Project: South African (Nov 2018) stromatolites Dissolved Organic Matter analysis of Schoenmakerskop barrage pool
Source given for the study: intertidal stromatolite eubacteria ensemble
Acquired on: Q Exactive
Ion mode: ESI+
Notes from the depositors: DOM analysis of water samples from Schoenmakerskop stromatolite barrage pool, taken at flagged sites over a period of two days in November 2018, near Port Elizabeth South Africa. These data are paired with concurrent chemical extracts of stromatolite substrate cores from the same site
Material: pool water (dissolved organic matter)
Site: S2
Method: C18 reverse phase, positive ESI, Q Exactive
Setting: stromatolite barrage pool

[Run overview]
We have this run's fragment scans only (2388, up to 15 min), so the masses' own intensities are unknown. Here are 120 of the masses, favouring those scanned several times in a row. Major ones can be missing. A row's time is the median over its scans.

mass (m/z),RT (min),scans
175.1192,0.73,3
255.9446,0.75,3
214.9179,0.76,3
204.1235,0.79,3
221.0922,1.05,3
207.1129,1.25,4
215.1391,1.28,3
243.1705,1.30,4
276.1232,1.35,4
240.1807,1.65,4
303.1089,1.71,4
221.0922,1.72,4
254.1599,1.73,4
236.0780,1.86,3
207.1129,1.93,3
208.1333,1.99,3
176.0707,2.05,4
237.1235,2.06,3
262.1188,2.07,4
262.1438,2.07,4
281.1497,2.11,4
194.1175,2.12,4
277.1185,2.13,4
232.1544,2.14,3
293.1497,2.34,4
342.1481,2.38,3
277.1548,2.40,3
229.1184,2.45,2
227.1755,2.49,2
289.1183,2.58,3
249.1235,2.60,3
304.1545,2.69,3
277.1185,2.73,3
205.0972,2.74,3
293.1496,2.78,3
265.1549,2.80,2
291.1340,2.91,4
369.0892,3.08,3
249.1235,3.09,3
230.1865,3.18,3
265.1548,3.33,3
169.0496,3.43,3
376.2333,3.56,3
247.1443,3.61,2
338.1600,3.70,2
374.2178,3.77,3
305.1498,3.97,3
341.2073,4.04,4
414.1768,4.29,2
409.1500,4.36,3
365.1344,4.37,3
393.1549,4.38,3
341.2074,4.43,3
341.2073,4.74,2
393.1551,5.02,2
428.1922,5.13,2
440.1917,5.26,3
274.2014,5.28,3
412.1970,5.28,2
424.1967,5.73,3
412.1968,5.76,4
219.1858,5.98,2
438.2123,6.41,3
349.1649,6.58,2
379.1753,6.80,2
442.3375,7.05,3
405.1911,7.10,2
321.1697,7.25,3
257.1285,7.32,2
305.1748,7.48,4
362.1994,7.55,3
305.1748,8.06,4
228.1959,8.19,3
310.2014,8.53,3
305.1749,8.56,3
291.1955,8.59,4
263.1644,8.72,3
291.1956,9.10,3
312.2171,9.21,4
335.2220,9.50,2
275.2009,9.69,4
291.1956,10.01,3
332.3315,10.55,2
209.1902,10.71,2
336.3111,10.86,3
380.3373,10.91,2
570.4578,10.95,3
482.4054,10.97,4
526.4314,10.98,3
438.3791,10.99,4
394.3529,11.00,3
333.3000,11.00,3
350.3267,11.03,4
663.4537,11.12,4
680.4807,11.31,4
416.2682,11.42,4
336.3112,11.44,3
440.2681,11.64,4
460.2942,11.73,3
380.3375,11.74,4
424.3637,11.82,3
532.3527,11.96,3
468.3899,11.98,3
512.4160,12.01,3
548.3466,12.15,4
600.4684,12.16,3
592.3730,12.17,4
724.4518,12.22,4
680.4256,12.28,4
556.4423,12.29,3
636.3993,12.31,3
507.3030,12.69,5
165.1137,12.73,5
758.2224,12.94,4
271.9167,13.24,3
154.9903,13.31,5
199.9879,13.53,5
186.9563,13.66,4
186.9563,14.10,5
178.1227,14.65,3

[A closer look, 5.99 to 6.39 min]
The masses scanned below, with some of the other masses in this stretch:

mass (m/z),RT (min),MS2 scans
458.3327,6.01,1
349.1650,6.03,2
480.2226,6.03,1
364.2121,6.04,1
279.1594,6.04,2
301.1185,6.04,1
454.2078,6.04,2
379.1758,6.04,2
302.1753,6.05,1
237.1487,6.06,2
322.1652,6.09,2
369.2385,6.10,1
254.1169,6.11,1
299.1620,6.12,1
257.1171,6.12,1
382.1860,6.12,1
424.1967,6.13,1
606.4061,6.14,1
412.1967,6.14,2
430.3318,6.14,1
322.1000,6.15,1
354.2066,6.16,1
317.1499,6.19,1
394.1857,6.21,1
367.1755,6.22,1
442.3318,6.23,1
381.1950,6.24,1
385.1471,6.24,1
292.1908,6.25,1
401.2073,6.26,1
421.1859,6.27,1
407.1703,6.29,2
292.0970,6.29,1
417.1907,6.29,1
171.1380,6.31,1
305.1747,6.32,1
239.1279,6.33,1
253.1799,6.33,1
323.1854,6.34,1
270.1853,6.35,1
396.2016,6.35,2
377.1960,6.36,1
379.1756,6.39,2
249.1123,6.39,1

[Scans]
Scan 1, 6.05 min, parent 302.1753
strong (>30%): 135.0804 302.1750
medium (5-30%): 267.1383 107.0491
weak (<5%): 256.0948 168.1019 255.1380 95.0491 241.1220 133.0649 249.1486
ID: Composition C18H24NO3+; not identified further. (p = 1.00).
Peak formulas, by exact mass: 107.0491 C7H7O+; 135.0804 C9H11O+; 267.1383 C18H19O2+ (loss of H2O + NH3); 302.1750 C18H24NO3+ (precursor)

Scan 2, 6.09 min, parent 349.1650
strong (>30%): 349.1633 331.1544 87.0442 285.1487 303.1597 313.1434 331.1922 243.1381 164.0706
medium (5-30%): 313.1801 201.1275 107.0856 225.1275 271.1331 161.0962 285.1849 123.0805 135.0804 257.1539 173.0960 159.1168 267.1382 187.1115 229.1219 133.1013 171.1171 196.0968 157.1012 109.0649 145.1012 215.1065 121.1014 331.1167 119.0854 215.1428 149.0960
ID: Composition C19H25O6+; not identified further. (p = 1.00).
Peak formulas, by exact mass: 87.0442 C4H7O2+; 107.0856 C8H11+; 109.0649 C7H9O+; 119.0854 C9H11+; 121.1014 C9H13+; 123.0805 C8H11O+; 133.1013 C10H13+; 135.0804 C9H11O+; 145.1012 C11H13+; 149.0960 C10H13O+; 157.1012 C12H13+; 159.1168 C12H15+; 161.0962 C11H13O+; 171.1171 C13H15+; 173.0960 C12H13O+; 187.1115 C13H15O+; 201.1275 C14H17O+; 215.1065 C14H15O2+; 215.1428 C15H19O+; 225.1275 C16H17O+; 229.1219 C15H17O2+; 243.1381 C16H19O2+; 257.1539 C17H21O2+ (loss of C2H4O4); 267.1382 C18H19O2+; 271.1331 C17H19O3+ (loss of C2H6O3); 285.1487 C18H21O3+ (loss of CH2O2 + H2O); 303.1597 C18H23O4+ (loss of CH2O2); 313.1434 C19H21O4+ (loss of 2 H2O); 331.1544 C19H23O5+ (loss of H2O); 349.1633 C19H25O6+ (precursor)

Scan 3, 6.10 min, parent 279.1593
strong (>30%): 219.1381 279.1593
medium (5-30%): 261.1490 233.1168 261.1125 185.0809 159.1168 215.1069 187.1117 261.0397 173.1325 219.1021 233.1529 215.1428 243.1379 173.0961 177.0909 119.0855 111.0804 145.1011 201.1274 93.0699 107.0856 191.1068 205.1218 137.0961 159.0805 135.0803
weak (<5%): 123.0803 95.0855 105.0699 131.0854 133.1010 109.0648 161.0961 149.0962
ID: Composition C16H23O4+; not identified further. (p = 1.00).
Peak formulas, by exact mass: 93.0699 C7H9+; 95.0855 C7H11+; 105.0699 C8H9+; 107.0856 C8H11+; 109.0648 C7H9O+; 111.0804 C7H11O+; 119.0855 C9H11+; 123.0803 C8H11O+; 131.0854 C10H11+; 133.1010 C10H13+; 135.0803 C9H11O+; 137.0961 C9H13O+; 145.1011 C11H13+; 149.0962 C10H13O+; 159.0805 C11H11O+; 159.1168 C12H15+; 161.0961 C11H13O+; 173.0961 C12H13O+; 173.1325 C13H17+; 177.0909 C11H13O2+; 185.0809 C9H13O4+ (loss of C7H10); 187.1117 C13H15O+ (loss of C3H8O3); 191.1068 C12H15O2+ (loss of C4H8O2); 201.1274 C14H17O+ (loss of C2H6O3); 205.1218 C13H17O2+ (loss of C3H6O2); 215.1069 C14H15O2+; 215.1428 C15H19O+ (loss of CH2O2 + H2O); 219.1021 C13H15O3+ (loss of C3H8O); 219.1381 C14H19O2+ (loss of C2H4O2); 233.1168 C14H17O3+ (loss of C2H6O); 233.1529 C15H21O2+ (loss of CH2O2); 243.1379 C16H19O2+ (loss of 2 H2O); 261.1490 C16H21O3+ (loss of H2O); 279.1593 C16H23O4+ (precursor)

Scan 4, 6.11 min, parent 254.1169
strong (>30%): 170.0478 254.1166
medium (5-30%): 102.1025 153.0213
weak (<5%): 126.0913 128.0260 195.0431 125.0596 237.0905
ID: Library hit: Proguanil; C11H16ClN5; [M+H]+; CC(C)N=C(N)N=C(N)Nc1ccc(Cl)cc1.
Peak formulas, by exact mass: 102.1025 C4H12N3+; 128.0260 C6H7ClN+; 153.0213 C7H6ClN2+; 170.0478 C7H9ClN3+ (loss of C4H8N2); 195.0431 C8H8ClN4+ (loss of C3H9N); 237.0905 C11H14ClN4+ (loss of NH3); 254.1166 C11H17ClN5+ (precursor)

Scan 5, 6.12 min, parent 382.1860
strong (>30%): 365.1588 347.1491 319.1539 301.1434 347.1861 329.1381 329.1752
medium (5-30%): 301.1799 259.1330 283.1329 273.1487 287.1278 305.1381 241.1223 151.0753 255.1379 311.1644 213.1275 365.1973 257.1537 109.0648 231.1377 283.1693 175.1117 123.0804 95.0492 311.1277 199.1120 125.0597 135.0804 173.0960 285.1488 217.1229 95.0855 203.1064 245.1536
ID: C19H28NO7+; most likely C19H24O7 as [M+NH4]+. No structure assigned. (p = 0.94).
Peak formulas, by exact mass: 95.0492 C6H7O+; 95.0855 C7H11+; 109.0648 C7H9O+; 123.0804 C8H11O+; 125.0597 C7H9O2+; 135.0804 C9H11O+; 151.0753 C9H11O2+; 173.0960 C12H13O+; 175.1117 C12H15O+; 199.1120 C14H15O+; 203.1064 C13H15O2+; 213.1275 C15H17O+; 217.1229 C14H17O2+; 231.1377 C15H19O2+; 241.1223 C16H17O2+; 245.1536 C16H21O2+; 255.1379 C17H19O2+; 257.1537 C17H21O2+; 259.1330 C16H19O3+; 273.1487 C17H21O3+; 283.1329 C18H19O3+; 285.1488 C18H21O3+; 287.1278 C17H19O4+; 301.1434 C18H21O4+; 305.1381 C17H21O5+ (loss of C2H7NO2); 311.1277 C19H19O4+; 319.1539 C18H23O5+ (loss of CH5NO2); 329.1381 C19H21O5+ (loss of 2 H2O + NH3); 347.1491 C19H23O6+ (loss of H2O + NH3); 365.1588 C19H25O7+ (loss of NH3)

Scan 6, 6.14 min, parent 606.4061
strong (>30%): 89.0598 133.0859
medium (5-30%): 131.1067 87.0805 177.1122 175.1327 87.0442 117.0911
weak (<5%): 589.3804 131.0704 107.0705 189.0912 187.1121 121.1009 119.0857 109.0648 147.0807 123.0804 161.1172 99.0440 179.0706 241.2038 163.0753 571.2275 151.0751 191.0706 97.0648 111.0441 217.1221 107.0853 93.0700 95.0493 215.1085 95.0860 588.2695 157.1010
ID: C27H60NO13+; most likely C27H56O13 as [M+NH4]+. No structure assigned. (p = 0.97).
Peak formulas, by exact mass: 87.0442 C4H7O2+; 87.0805 C5H11O+; 89.0598 C4H9O2+; 117.0911 C6H13O2+; 131.1067 C7H15O2+; 133.0859 C6H13O3+; 175.1327 C9H19O3+; 177.1122 C8H17O4+
Structure candidates for C27H56O13 [M+NH4]+, most likely first: CCCOCCOCCOCCOCCOCCOCCOCCOCCOCCOCCOCCOCCO 28%; CC(C)OCCOCCOCCOCCOCCOCCOCCOCCOCCOCCOCCOCCO 24%; none of these 48%

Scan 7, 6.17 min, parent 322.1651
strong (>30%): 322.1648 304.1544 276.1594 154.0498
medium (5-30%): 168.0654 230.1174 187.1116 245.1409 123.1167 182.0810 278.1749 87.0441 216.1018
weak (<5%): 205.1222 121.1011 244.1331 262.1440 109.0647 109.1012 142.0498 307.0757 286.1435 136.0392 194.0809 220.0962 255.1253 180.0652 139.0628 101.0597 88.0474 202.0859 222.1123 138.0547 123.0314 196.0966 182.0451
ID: C17H24NO5+; most likely C17H23NO5 as [M+H]+. No structure assigned. (p = 0.99).
Peak formulas, by exact mass: 87.0441 C4H7O2+; 109.0647 C7H9O+; 109.1012 C8H13+; 121.1011 C9H13+; 123.1167 C9H15+; 154.0498 C7H8NO3+; 168.0654 C8H10NO3+; 182.0810 C9H12NO3+; 187.1116 C13H15O+; 205.1222 C13H17O2+; 216.1018 C13H14NO2+; 230.1174 C14H16NO2+ (loss of C3H8O3); 244.1331 C15H18NO2+ (loss of C2H6O3); 245.1409 C15H19NO2+•; 262.1440 C15H20NO3+ (loss of C2H4O2); 276.1594 C16H22NO3+ (loss of CH2O2); 278.1749 C16H24NO3+ (loss of CO2); 304.1544 C17H22NO4+ (loss of H2O); 322.1648 C17H24NO5+ (precursor)

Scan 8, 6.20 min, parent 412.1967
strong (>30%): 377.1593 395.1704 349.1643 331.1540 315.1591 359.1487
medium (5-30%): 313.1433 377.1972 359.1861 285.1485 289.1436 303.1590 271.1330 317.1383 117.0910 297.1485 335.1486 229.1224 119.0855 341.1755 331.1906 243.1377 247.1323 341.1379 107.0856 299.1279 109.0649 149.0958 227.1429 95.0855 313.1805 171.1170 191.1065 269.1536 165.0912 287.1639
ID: C20H30NO8+; most likely C20H26O8 as [M+NH4]+. No structure assigned. (p = 0.94).
Peak formulas, by exact mass: 95.0855 C7H11+; 107.0856 C8H11+; 109.0649 C7H9O+; 117.0910 C6H13O2+; 119.0855 C9H11+; 149.0958 C10H13O+; 165.0912 C10H13O2+; 171.1170 C13H15+; 191.1065 C12H15O2+; 227.1429 C16H19O+; 229.1224 C15H17O2+; 243.1377 C16H19O2+; 247.1323 C15H19O3+; 269.1536 C18H21O2+; 271.1330 C17H19O3+; 285.1485 C18H21O3+; 287.1639 C18H23O3+; 289.1436 C17H21O4+; 297.1485 C19H21O3+; 299.1279 C18H19O4+; 303.1590 C18H23O4+; 313.1433 C19H21O4+; 315.1591 C19H23O4+; 317.1383 C18H21O5+; 331.1540 C19H23O5+; 335.1486 C18H23O6+ (loss of C2H7NO2); 341.1379 C20H21O5+; 349.1643 C19H25O6+ (loss of CH5NO2); 359.1487 C20H23O6+ (loss of 2 H2O + NH3); 377.1593 C20H25O7+ (loss of H2O + NH3); 395.1704 C20H27O8+ (loss of NH3)

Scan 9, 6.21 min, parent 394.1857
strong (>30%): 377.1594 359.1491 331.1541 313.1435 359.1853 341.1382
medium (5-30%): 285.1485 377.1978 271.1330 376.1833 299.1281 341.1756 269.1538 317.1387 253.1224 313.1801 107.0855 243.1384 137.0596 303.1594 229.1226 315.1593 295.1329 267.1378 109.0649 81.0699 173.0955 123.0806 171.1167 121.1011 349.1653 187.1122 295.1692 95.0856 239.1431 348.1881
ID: C20H28NO7+; most likely C20H24O7 as [M+NH4]+. No structure assigned. (p = 0.97).
Peak formulas, by exact mass: 81.0699 C6H9+; 95.0856 C7H11+; 107.0855 C8H11+; 109.0649 C7H9O+; 121.1011 C9H13+; 123.0806 C8H11O+; 137.0596 C8H9O2+; 171.1167 C13H15+; 173.0955 C12H13O+; 187.1122 C13H15O+; 229.1226 C15H17O2+; 239.1431 C17H19O+; 243.1384 C16H19O2+; 253.1224 C17H17O2+; 267.1378 C18H19O2+; 269.1538 C18H21O2+; 271.1330 C17H19O3+; 285.1485 C18H21O3+; 295.1329 C19H19O3+; 299.1281 C18H19O4+; 303.1594 C18H23O4+ (loss of C2H5NO3); 313.1435 C19H21O4+; 315.1593 C19H23O4+ (loss of CH5NO3); 317.1387 C18H21O5+ (loss of C2H7NO2); 331.1541 C19H23O5+ (loss of CH5NO2); 341.1382 C20H21O5+ (loss of 2 H2O + NH3); 349.1653 C19H25O6+ (loss of CH3NO); 359.1491 C20H23O6+ (loss of H2O + NH3); 377.1594 C20H25O7+ (loss of NH3)

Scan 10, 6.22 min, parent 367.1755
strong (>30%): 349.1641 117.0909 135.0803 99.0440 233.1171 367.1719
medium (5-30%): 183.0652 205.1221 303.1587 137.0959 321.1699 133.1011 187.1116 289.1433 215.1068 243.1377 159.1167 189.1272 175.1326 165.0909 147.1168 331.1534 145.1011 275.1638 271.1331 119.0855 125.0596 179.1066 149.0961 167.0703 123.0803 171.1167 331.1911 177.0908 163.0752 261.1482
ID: C19H27O7+; most likely C19H26O7 as [M+H]+. No structure assigned. (p = 0.97).
Peak formulas, by exact mass: 99.0440 C5H7O2+; 117.0909 C6H13O2+; 119.0855 C9H11+; 123.0803 C8H11O+; 125.0596 C7H9O2+; 133.1011 C10H13+; 135.0803 C9H11O+; 137.0959 C9H13O+; 145.1011 C11H13+; 147.1168 C11H15+; 149.0961 C10H13O+; 159.1167 C12H15+; 163.0752 C10H11O2+; 165.0909 C10H13O2+; 167.0703 C9H11O3+; 171.1167 C13H15+; 175.1326 C9H19O3+; 177.0908 C11H13O2+; 179.1066 C11H15O2+; 183.0652 C9H11O4+; 187.1116 C13H15O+; 189.1272 C13H17O+; 205.1221 C13H17O2+; 215.1068 C14H15O2+; 233.1171 C14H17O3+; 243.1377 C16H19O2+; 261.1482 C16H21O3+; 271.1331 C17H19O3+; 275.1638 C17H23O3+ (loss of C2H4O4); 289.1433 C17H21O4+ (loss of C2H6O3); 303.1587 C18H23O4+ (loss of CH2O2 + H2O); 321.1699 C18H25O5+ (loss of CH2O2); 331.1534 C19H23O5+ (loss of 2 H2O); 349.1641 C19H25O6+ (loss of H2O); 367.1719 C19H27O7+ (precursor)

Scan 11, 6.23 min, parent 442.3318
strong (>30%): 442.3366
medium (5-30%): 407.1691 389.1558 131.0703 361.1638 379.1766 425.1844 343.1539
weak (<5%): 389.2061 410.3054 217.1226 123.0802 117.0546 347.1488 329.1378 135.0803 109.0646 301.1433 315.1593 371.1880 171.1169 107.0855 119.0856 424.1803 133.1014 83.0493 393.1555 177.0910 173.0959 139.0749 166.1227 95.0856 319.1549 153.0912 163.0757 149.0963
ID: Precursor loses CH4O to 410.3054. Small ions: 171.1169 C13H15+, 166.1227 C10H16NO+, 153.0912 C9H13O2+, 149.0963 C10H13O+, 135.0803 C9H11O+, 133.1014 C10H13+, 131.0703 C6H11O3+, 123.0802 C8H11O+, 119.0856 C9H11+, 117.0546 C5H9O3+, 109.0646 C7H9O+, 107.0855 C8H11+, 95.0856 C7H11+, 83.0493 C5H7O+. No formula scored well. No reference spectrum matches.

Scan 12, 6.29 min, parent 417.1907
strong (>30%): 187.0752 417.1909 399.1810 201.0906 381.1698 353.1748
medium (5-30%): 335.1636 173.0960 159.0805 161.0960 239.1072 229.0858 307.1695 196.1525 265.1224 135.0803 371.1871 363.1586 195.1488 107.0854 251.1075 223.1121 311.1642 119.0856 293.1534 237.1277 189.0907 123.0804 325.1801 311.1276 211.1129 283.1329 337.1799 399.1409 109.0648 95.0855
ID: C23H29O7+; most likely C23H28O7 as [M+H]+. No structure assigned. (p = 0.77).
Peak formulas, by exact mass: 95.0855 C7H11+; 107.0854 C8H11+; 109.0648 C7H9O+; 119.0856 C9H11+; 123.0804 C8H11O+; 135.0803 C9H11O+; 159.0805 C11H11O+; 161.0960 C11H13O+; 173.0960 C12H13O+; 187.0752 C12H11O2+; 189.0907 C12H13O2+; 201.0906 C13H13O2+; 223.1121 C16H15O+; 229.0858 C14H13O3+; 237.1277 C17H17O+; 239.1072 C16H15O2+; 251.1075 C17H15O2+; 265.1224 C18H17O2+; 283.1329 C18H19O3+; 293.1534 C20H21O2+; 307.1695 C21H23O2+; 311.1276 C19H19O4+; 311.1642 C20H23O3+; 325.1801 C21H25O3+ (loss of C2H4O4); 335.1636 C22H23O3+; 337.1799 C22H25O3+ (loss of CH4O4); 353.1748 C22H25O4+ (loss of CH2O2 + H2O); 363.1586 C23H23O4+ (loss of 3 H2O); 381.1698 C23H25O5+ (loss of 2 H2O); 399.1810 C23H27O6+ (loss of H2O); 417.1909 C23H29O7+ (precursor)

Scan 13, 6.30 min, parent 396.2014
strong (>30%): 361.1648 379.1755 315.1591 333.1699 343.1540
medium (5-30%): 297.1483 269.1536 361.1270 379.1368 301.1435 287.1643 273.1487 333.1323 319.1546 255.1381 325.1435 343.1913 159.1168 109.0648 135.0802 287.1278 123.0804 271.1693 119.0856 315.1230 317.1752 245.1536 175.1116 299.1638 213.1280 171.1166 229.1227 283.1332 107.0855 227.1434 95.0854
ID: C20H30NO7+; most likely C20H26O7 as [M+NH4]+. No structure assigned. (p = 0.97).
Peak formulas, by exact mass: 95.0854 C7H11+; 107.0855 C8H11+; 109.0648 C7H9O+; 119.0856 C9H11+; 123.0804 C8H11O+; 135.0802 C9H11O+; 159.1168 C12H15+; 171.1166 C13H15+; 175.1116 C12H15O+; 213.1280 C15H17O+; 227.1434 C16H19O+; 229.1227 C15H17O2+; 245.1536 C16H21O2+; 255.1381 C17H19O2+; 269.1536 C18H21O2+; 271.1693 C18H23O2+; 273.1487 C17H21O3+; 283.1332 C18H19O3+; 287.1278 C17H19O4+; 287.1643 C18H23O3+; 297.1483 C19H21O3+; 299.1638 C19H23O3+; 301.1435 C18H21O4+; 315.1230 C18H19O5+; 315.1591 C19H23O4+; 317.1752 C19H25O4+ (loss of CH5NO3); 319.1546 C18H23O5+ (loss of C2H7NO2); 325.1435 C20H21O4+; 333.1323 C18H21O6+; 333.1699 C19H25O5+ (loss of CH5NO2); 343.1540 C20H23O5+ (loss of 2 H2O + NH3); 361.1648 C20H25O6+ (loss of H2O + NH3); 379.1755 C20H27O7+ (loss of NH3)

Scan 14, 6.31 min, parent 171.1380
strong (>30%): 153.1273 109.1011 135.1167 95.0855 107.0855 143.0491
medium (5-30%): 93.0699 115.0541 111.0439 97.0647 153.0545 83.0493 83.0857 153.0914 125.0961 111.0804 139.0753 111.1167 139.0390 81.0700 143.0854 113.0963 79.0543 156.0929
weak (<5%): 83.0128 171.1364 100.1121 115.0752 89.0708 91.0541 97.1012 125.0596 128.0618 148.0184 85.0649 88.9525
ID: C10H19O2+; most likely C10H18O2 as [M+H]+. No structure assigned. (p = 0.95).
Peak formulas, by exact mass: 79.0543 C6H7+; 81.0700 C6H9+ (loss of C4H10O2); 83.0493 C5H7O+ (loss of C5H12O); 83.0857 C6H11+ (loss of C4H8O2); 93.0699 C7H9+; 95.0855 C7H11+ (loss of C3H8O2); 97.0647 C6H9O+ (loss of C4H10O); 107.0855 C8H11+; 109.1011 C8H13+ (loss of C2H6O2); 111.0804 C7H11O+ (loss of C3H8O); 111.1167 C8H15+ (loss of C2H4O2); 113.0963 C7H13O+ (loss of C3H6O); 125.0961 C8H13O+ (loss of C2H6O); 135.1167 C10H15+ (loss of 2 H2O); 153.1273 C10H17O+ (loss of H2O); 171.1364 C10H19O2+ (precursor)
Structure candidates for C10H18O2 [M+H]+, most likely first: 3-propan-2-ylheptane-2,6-dione, CC(=O)CCC(C(C)=O)C(C)C 21%; delta-Decalactone, CCCCCC1CCCC(=O)O1 8%; decane-2,9-dione, CC(=O)CCCCCCC(C)=O 4%; none of these 67%

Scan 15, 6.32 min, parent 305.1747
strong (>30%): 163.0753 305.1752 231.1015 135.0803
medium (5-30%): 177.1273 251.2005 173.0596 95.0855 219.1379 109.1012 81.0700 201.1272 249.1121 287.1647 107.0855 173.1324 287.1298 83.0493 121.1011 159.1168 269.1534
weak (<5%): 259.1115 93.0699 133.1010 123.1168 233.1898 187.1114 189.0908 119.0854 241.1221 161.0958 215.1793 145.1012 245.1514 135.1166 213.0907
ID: Composition C18H25O4+; not identified further. (p = 0.99).
Peak formulas, by exact mass: 81.0700 C6H9+; 83.0493 C5H7O+; 93.0699 C7H9+; 95.0855 C7H11+; 107.0855 C8H11+; 109.1012 C8H13+; 119.0854 C9H11+; 121.1011 C9H13+; 123.1168 C9H15+; 133.1010 C10H13+; 135.0803 C9H11O+; 159.1168 C12H15+; 161.0958 C11H13O+; 163.0753 C10H11O2+; 173.0596 C11H9O2+; 173.1324 C13H17+; 177.1273 C12H17O+; 187.1114 C13H15O+; 189.0908 C12H13O2+; 201.1272 C14H17O+; 215.1793 C16H23+ (loss of C2H2O4); 219.1379 C14H19O2+ (loss of C4H6O2); 231.1015 C14H15O3+ (loss of C4H10O); 233.1898 C16H25O+ (loss of C2O3); 241.1221 C16H17O2+; 249.1121 C14H17O4+ (loss of C4H8); 269.1534 C18H21O2+ (loss of 2 H2O); 287.1647 C18H23O3+ (loss of H2O); 305.1752 C18H25O4+ (precursor)

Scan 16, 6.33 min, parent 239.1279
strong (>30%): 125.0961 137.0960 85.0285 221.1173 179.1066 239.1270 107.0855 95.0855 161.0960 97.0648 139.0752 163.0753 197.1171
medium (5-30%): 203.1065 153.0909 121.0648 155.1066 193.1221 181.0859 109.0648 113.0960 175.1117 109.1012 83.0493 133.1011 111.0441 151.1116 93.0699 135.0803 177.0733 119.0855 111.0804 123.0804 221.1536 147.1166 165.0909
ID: C13H19O4+; most likely C13H18O4 as [M+H]+. No structure assigned. (p = 0.96).
Peak formulas, by exact mass: 83.0493 C5H7O+; 85.0285 C4H5O2+; 93.0699 C7H9+; 95.0855 C7H11+; 97.0648 C6H9O+; 107.0855 C8H11+; 109.0648 C7H9O+; 109.1012 C8H13+; 111.0441 C6H7O2+; 111.0804 C7H11O+; 113.0960 C7H13O+; 119.0855 C9H11+; 121.0648 C8H9O+; 123.0804 C8H11O+; 125.0961 C8H13O+; 133.1011 C10H13+; 135.0803 C9H11O+; 137.0960 C9H13O+; 139.0752 C8H11O2+; 147.1166 C11H15+ (loss of C2H4O4); 151.1116 C10H15O+ (loss of C3H4O3); 153.0909 C9H13O2+ (loss of C4H6O2); 155.1066 C9H15O2+ (loss of C4H4O2); 161.0960 C11H13O+ (loss of C2H6O3); 163.0753 C10H11O2+ (loss of C3H8O2); 165.0909 C10H13O2+ (loss of C3H6O2); 175.1117 C12H15O+ (loss of CH2O2 + H2O); 179.1066 C11H15O2+ (loss of C2H4O2); 181.0859 C10H13O3+ (loss of C3H6O); 193.1221 C12H17O2+ (loss of CH2O2); 197.1171 C11H17O3+ (loss of C2H2O); 203.1065 C13H15O2+ (loss of 2 H2O); 221.1173 C13H17O3+ (loss of H2O); 239.1270 C13H19O4+ (precursor)

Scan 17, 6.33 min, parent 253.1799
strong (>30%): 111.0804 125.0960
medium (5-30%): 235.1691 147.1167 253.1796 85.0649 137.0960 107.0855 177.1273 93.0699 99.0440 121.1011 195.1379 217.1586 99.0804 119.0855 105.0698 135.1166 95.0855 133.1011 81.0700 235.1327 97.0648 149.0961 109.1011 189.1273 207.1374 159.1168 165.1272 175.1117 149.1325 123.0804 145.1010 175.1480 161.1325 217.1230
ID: Composition C15H25O3+; not identified further. (p = 1.00).
Peak formulas, by exact mass: 81.0700 C6H9+; 85.0649 C5H9O+; 93.0699 C7H9+; 95.0855 C7H11+; 97.0648 C6H9O+; 99.0440 C5H7O2+; 99.0804 C6H11O+; 105.0698 C8H9+; 107.0855 C8H11+; 109.1011 C8H13+; 111.0804 C7H11O+; 119.0855 C9H11+; 121.1011 C9H13+; 123.0804 C8H11O+; 125.0960 C8H13O+; 133.1011 C10H13+; 135.1166 C10H15+; 137.0960 C9H13O+; 147.1167 C11H15+; 149.0961 C10H13O+; 149.1325 C11H17+; 159.1168 C12H15+; 161.1325 C12H17+ (loss of C3H8O3); 165.1272 C11H17O+ (loss of C4H8O2); 175.1117 C12H15O+; 175.1480 C13H19+ (loss of C2H6O3); 177.1273 C12H17O+ (loss of C3H8O2); 189.1273 C13H17O+; 195.1379 C12H19O2+ (loss of C3H6O); 207.1374 C13H19O2+ (loss of C2H6O); 217.1586 C15H21O+ (loss of 2 H2O); 235.1691 C15H23O2+ (loss of H2O); 253.1796 C15H25O3+ (precursor)

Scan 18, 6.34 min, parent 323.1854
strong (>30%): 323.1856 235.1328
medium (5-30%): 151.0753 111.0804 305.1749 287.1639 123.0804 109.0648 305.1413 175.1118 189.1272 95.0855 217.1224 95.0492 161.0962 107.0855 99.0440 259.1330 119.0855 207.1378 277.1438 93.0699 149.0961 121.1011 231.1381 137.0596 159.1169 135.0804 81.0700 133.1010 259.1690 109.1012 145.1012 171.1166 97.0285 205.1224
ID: Composition C18H27O5+; not identified further. (p = 1.00).
Peak formulas, by exact mass: 81.0700 C6H9+; 93.0699 C7H9+; 95.0492 C6H7O+; 95.0855 C7H11+; 97.0285 C5H5O2+; 99.0440 C5H7O2+; 107.0855 C8H11+; 109.0648 C7H9O+; 109.1012 C8H13+; 111.0804 C7H11O+; 119.0855 C9H11+; 121.1011 C9H13+; 123.0804 C8H11O+; 133.1010 C10H13+; 135.0804 C9H11O+; 137.0596 C8H9O2+; 145.1012 C11H13+; 149.0961 C10H13O+; 151.0753 C9H11O2+; 159.1169 C12H15+; 161.0962 C11H13O+; 171.1166 C13H15+; 175.1118 C12H15O+; 189.1272 C13H17O+; 205.1224 C13H17O2+; 207.1378 C13H19O2+; 217.1224 C14H17O2+; 231.1381 C15H19O2+ (loss of C3H8O3); 235.1328 C14H19O3+ (loss of C4H8O2); 259.1330 C16H19O3+; 259.1690 C17H23O2+ (loss of CH2O2 + H2O); 277.1438 C16H21O4+ (loss of C2H6O); 287.1639 C18H23O3+ (loss of 2 H2O); 305.1749 C18H25O4+ (loss of H2O); 323.1856 C18H27O5+ (precursor)

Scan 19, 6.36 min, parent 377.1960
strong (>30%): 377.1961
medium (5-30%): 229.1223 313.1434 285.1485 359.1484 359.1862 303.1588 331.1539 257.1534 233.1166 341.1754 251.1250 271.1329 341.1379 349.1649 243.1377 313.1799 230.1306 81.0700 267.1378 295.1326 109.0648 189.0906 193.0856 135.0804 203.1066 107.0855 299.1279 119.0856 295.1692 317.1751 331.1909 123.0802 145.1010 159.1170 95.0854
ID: C21H29O6+; most likely C21H28O6 as [M+H]+. No structure assigned. (p = 0.87).
Peak formulas, by exact mass: 81.0700 C6H9+; 95.0854 C7H11+; 107.0855 C8H11+; 109.0648 C7H9O+; 119.0856 C9H11+; 123.0802 C8H11O+; 135.0804 C9H11O+; 145.1010 C11H13+; 159.1170 C12H15+; 189.0906 C12H13O2+; 193.0856 C11H13O3+; 203.1066 C13H15O2+; 229.1223 C15H17O2+; 230.1306 C15H18O2+•; 233.1166 C14H17O3+; 243.1377 C16H19O2+; 257.1534 C17H21O2+; 267.1378 C18H19O2+; 271.1329 C17H19O3+; 285.1485 C18H21O3+ (loss of C3H8O3); 295.1326 C19H19O3+; 295.1692 C20H23O2+; 299.1279 C18H19O4+; 303.1588 C18H23O4+ (loss of C3H6O2); 313.1434 C19H21O4+; 313.1799 C20H25O3+ (loss of CH2O2 + H2O); 317.1751 C19H25O4+ (loss of C2H4O2); 331.1539 C19H23O5+ (loss of C2H6O); 331.1909 C20H27O4+ (loss of CH2O2); 341.1754 C21H25O4+ (loss of 2 H2O); 349.1649 C19H25O6+ (loss of C2H4); 359.1862 C21H27O5+ (loss of H2O); 377.1961 C21H29O6+ (precursor)

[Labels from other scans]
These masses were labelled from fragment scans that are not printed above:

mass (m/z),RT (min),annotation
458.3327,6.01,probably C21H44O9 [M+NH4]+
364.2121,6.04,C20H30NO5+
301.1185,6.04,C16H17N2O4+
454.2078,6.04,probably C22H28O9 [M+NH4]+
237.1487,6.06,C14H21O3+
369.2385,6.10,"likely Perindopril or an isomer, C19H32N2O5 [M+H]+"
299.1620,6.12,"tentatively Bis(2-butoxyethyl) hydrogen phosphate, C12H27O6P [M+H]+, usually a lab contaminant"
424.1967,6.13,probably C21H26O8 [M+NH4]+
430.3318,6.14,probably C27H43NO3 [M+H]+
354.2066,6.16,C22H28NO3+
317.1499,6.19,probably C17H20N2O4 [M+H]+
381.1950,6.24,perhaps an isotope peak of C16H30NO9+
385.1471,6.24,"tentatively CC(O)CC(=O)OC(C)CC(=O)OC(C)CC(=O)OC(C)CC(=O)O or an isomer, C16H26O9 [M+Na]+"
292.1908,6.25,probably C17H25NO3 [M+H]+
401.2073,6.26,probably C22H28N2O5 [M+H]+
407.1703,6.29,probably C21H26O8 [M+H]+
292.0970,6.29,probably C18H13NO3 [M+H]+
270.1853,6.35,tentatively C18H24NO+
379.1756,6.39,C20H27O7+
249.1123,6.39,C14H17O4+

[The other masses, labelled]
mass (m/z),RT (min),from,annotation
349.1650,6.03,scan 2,C19H25O6+
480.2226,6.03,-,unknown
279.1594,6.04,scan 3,C16H23O4+
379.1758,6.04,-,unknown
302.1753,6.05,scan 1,C18H24NO3+
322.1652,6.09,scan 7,probably C17H23NO5 [M+H]+
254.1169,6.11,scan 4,"putatively Proguanil, C11H16ClN5 [M+H]+"
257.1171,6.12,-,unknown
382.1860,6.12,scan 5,probably C19H24O7 [M+NH4]+
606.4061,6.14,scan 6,"probably C27H56O13 [M+NH4]+, in a PEG-type series, so probably a contaminant"
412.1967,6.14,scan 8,probably C20H26O8 [M+NH4]+
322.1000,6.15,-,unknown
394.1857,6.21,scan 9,probably C20H24O7 [M+NH4]+
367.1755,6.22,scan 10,probably C19H26O7 [M+H]+
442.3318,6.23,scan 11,unknown
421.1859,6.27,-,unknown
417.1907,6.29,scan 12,probably C23H28O7 [M+H]+
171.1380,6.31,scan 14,probably C10H18O2 [M+H]+
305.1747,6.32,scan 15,C18H25O4+
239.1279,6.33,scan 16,probably C13H18O4 [M+H]+
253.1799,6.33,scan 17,C15H25O3+
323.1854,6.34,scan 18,C18H27O5+
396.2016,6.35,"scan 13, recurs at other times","probably C20H26O7 [M+NH4]+ (perhaps background, or a peak's tail)"
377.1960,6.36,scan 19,probably C21H28O6 [M+H]+